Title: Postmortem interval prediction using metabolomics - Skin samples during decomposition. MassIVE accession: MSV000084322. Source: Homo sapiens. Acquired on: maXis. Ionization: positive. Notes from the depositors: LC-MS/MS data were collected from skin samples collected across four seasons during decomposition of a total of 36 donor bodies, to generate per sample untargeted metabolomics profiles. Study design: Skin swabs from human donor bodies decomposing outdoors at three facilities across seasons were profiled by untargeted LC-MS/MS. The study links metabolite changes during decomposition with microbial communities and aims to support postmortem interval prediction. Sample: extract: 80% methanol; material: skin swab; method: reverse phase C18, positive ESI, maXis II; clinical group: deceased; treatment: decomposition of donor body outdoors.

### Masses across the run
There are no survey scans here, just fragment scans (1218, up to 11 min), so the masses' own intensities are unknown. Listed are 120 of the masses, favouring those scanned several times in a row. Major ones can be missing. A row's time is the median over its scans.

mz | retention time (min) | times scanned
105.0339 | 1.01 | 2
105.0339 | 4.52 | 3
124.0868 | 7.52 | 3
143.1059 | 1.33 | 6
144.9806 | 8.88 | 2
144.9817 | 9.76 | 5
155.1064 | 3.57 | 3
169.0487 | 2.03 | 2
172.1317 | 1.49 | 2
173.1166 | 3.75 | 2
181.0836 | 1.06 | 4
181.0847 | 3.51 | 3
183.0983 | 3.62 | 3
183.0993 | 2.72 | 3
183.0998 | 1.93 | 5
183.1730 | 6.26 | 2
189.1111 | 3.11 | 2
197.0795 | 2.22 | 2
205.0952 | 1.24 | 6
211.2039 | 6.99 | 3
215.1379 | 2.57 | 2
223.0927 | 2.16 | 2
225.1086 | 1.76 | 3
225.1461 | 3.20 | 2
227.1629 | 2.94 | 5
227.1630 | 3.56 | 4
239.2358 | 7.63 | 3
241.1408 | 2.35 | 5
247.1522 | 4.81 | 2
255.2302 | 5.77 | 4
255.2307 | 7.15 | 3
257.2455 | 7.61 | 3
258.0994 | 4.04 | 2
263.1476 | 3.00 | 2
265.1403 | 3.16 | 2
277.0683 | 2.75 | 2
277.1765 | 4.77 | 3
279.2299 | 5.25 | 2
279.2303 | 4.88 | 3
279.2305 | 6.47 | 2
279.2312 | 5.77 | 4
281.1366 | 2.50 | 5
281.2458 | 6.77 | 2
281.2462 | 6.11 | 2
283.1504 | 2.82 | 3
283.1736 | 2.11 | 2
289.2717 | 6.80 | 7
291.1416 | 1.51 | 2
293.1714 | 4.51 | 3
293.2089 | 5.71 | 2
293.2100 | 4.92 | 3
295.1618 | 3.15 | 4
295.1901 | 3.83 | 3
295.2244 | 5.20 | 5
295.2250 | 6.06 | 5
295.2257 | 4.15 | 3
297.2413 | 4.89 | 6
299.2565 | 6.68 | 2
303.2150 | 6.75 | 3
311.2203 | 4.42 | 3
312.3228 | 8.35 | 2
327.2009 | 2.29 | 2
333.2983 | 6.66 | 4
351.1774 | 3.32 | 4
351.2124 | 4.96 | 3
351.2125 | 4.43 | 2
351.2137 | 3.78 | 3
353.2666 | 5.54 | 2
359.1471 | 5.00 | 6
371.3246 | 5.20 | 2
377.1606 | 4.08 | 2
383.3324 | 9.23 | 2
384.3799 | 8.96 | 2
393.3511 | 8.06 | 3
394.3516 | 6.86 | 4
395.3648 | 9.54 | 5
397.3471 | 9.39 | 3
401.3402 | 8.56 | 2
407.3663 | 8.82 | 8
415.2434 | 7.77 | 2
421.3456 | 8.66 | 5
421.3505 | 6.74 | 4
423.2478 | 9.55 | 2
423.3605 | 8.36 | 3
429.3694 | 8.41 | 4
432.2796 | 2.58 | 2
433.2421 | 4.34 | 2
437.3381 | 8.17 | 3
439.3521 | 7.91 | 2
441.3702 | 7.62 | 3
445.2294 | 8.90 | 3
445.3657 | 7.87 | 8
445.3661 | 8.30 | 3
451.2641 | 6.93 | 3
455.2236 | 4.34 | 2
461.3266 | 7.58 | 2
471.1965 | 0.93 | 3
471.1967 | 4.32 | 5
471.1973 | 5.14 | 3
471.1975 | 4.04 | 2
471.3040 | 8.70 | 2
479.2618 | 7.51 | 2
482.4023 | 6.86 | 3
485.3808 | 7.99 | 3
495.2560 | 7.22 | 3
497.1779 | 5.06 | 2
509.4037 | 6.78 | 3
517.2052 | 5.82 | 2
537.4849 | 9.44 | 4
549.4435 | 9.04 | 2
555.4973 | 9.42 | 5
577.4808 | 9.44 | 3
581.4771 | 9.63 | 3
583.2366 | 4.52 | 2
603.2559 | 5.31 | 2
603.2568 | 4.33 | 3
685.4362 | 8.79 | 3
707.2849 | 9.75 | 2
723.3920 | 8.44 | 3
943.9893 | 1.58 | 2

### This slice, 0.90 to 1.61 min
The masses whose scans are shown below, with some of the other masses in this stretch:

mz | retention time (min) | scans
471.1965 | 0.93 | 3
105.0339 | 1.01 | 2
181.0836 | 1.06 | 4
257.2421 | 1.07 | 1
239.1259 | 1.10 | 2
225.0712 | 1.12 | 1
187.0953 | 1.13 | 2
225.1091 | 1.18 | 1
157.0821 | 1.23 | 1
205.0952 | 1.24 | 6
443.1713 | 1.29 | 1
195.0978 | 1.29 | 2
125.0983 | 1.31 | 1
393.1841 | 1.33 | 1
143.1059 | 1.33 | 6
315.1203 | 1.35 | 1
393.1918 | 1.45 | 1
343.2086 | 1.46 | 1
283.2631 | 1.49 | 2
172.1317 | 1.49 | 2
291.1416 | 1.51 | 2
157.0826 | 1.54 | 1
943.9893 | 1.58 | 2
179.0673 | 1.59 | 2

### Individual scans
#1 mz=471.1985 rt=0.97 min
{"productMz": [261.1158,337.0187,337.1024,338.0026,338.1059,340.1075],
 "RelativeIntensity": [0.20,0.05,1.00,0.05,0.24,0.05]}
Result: Likely formula C24H32O8 ([M+Na]+, ion C24H32NaO8+). A better scan would help confirm this.

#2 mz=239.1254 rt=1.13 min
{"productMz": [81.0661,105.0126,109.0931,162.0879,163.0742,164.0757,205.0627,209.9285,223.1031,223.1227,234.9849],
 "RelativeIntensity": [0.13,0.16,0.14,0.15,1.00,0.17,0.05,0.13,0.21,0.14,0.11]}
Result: Ion formula C13H19O4+; adduct and structure open. A better scan would help confirm this.

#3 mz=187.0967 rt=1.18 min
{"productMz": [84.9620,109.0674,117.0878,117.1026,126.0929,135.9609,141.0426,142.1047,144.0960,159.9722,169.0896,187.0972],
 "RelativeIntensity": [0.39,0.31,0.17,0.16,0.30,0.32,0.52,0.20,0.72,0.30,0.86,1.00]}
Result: Tentative composition C9H15O4+. A better scan would help confirm this.

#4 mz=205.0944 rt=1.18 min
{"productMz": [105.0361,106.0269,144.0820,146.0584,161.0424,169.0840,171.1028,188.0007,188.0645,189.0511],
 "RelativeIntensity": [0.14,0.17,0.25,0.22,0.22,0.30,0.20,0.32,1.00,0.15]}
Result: Tentative composition C11H13N2O2+. A better scan would help confirm this.

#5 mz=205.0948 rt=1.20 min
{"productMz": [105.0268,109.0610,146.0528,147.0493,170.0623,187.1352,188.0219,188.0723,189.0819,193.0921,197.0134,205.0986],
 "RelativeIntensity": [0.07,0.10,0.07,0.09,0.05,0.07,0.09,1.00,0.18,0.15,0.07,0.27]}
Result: Likely formula C11H12N2O2 ([M+H]+, ion C11H13N2O2+). A better scan would help confirm this.
Candidates for C11H12N2O2 [M+H]+, with the chance of each: 2-(1H-indol-3-ylmethylamino)acetic acid, O=C(O)CNCc1c[nH]c2ccccc12: 0.16; not listed: 0.84

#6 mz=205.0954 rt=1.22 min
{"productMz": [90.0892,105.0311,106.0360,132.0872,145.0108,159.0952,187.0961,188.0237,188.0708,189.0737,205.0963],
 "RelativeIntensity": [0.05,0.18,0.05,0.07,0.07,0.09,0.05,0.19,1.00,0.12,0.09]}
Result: Likely formula C11H12N2O2 ([M+H]+, ion C11H13N2O2+).

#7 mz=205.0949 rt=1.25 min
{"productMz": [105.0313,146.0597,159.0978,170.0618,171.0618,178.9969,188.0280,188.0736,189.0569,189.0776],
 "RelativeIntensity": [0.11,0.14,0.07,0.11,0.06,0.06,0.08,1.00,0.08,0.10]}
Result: Ion formula C11H13N2O2+; adduct and structure open. A better scan would help confirm this. Much of the strong signal is not assigned to this ion.

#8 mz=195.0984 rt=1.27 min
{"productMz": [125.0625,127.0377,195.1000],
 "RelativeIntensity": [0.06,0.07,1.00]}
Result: Tentative composition C9H16NaO3+. A better scan would help confirm this.

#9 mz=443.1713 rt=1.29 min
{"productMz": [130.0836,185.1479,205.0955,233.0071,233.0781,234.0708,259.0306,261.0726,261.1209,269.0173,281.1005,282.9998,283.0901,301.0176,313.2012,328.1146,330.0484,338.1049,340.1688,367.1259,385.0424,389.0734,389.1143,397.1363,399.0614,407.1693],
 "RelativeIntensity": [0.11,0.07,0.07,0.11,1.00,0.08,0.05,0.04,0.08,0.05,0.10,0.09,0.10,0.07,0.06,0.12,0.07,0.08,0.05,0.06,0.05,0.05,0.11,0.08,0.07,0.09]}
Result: Tentative composition C22H28NaO8+. A better scan would help confirm this.

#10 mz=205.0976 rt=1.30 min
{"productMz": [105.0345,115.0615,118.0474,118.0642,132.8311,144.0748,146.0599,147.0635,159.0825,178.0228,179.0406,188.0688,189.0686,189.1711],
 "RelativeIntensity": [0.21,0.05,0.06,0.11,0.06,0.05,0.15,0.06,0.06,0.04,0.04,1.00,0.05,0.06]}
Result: [M+H]+ of C11H12N2O2; a weak lead is Tryptophan, NC(Cc1c[nH]c2ccccc12)C(=O)O or something close to it. Class: Indoles and derivatives.
Candidates for C11H12N2O2 [M+H]+, with the chance of each: Tryptophan, NC(Cc1c[nH]c2ccccc12)C(=O)O: 0.34; 2-(1H-indol-3-ylmethylamino)acetic acid, O=C(O)CNCc1c[nH]c2ccccc12: 0.13; not listed: 0.53

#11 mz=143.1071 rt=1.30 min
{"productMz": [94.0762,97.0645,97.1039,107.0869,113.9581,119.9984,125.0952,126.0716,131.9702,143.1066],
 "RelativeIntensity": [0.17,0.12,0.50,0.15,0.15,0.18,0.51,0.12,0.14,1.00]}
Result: Assigned ions: 125.0952 C8H13O+, 107.0869 C8H11+, 97.0645 C6H9O+. Tentative composition C8H15O2+.

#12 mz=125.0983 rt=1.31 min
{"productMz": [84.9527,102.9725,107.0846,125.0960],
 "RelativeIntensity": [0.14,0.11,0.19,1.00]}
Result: Tentative composition C8H13O+.

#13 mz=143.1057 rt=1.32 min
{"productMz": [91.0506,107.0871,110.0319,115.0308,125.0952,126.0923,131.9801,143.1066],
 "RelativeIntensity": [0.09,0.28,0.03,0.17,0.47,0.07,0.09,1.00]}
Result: Likely formula C8H14O2 ([M+H]+, ion C8H15O2+). A better scan would help confirm this.
Candidates for C8H14O2 [M+H]+, with the chance of each: gamma-Octanolactone, CCCCC1CCC(=O)O1: 0.29; 1-methylcyclohept-5-ene-1,3-diol, CC1(O)CC=CCC(O)C1: 0.04; 4-hydroxy-2,3-dimethylcyclohexan-1-one, CC1C(=O)CCC(O)C1C: 0.04; not listed: 0.63

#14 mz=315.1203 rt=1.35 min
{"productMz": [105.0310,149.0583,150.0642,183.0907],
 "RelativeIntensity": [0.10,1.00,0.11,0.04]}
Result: [M+H]+ of C18H18O5; best candidate, uncertain: Diethylene glycol dibenzoate, O=C(OCCOCCOC(=O)c1ccccc1)c1ccccc1. A better scan would help confirm this.
Candidates for C18H18O5 [M+H]+, with the chance of each: Diethylene glycol dibenzoate, O=C(OCCOCCOC(=O)c1ccccc1)c1ccccc1: 0.63; not listed: 0.37

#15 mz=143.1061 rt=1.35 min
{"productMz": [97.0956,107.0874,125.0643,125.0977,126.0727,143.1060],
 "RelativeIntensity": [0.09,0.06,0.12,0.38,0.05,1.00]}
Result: Likely formula C8H14O2 ([M+H]+, ion C8H15O2+). A better scan would help confirm this.
Candidates for C8H14O2 [M+H]+, with the chance of each: gamma-Octanolactone, CCCCC1CCC(=O)O1: 0.21; Cyclohexyl acetate, CC(=O)OC1CCCCC1: 0.14; hex-2-enyl acetate, CCCC=CCOC(C)=O: 0.07; Octane-2,3-dione, CCCCCC(=O)C(C)=O: 0.07; not listed: 0.51

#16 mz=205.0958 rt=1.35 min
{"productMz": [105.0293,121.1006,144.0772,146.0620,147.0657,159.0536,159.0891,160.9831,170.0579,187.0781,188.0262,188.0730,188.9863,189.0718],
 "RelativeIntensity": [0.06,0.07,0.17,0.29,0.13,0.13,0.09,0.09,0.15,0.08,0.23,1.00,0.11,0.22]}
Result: Ion formula C11H13N2O2+; adduct and structure open. A better scan would help confirm this.

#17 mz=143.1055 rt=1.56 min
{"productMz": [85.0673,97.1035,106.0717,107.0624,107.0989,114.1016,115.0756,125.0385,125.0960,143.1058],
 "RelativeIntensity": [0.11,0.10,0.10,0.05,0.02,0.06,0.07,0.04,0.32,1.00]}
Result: Fragments: 125.0960 C8H13O+, 115.0756 C6H11O2+. Likely formula C8H14O2 ([M+H]+, ion C8H15O2+).

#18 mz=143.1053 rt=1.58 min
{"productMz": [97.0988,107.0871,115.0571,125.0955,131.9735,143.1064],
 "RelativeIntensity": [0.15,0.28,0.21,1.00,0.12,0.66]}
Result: Fragments: 125.0955 C8H13O+, 107.0871 C8H11+. Likely formula C8H14O2 ([M+H]+, ion C8H15O2+).
Candidates for C8H14O2 [M+H]+, with the chance of each: gamma-Octanolactone, CCCCC1CCC(=O)O1: 0.10; not listed: 0.90

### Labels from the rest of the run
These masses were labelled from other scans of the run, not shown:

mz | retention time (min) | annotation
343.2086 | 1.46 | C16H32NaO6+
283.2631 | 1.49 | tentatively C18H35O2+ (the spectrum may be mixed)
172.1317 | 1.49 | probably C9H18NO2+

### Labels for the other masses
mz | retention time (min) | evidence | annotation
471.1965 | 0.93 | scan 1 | probably C24H32O8 [M+Na]+
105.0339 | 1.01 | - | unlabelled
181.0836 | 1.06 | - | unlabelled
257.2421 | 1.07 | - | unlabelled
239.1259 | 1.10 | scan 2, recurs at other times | probably C13H19O4+ (perhaps background, or a peak's tail)
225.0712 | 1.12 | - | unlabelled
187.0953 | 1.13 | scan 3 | tentatively C9H15O4+
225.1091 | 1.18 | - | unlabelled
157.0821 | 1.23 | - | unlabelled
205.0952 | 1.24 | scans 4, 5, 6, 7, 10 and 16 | tentatively Tryptophan or an isomer, C11H12N2O2 [M+H]+
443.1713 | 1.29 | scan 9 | tentatively C22H28NaO8+
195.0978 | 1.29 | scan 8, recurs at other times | tentatively C9H16NaO3+ (perhaps background, or a peak's tail)
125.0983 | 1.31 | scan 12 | tentatively C8H13O+
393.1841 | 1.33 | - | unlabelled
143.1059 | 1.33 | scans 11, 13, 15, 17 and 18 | probably C8H14O2 [M+H]+
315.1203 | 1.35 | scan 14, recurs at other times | tentatively Diethylene glycol dibenzoate, C18H18O5 [M+H]+, usually a lab contaminant (perhaps background, or a peak's tail)
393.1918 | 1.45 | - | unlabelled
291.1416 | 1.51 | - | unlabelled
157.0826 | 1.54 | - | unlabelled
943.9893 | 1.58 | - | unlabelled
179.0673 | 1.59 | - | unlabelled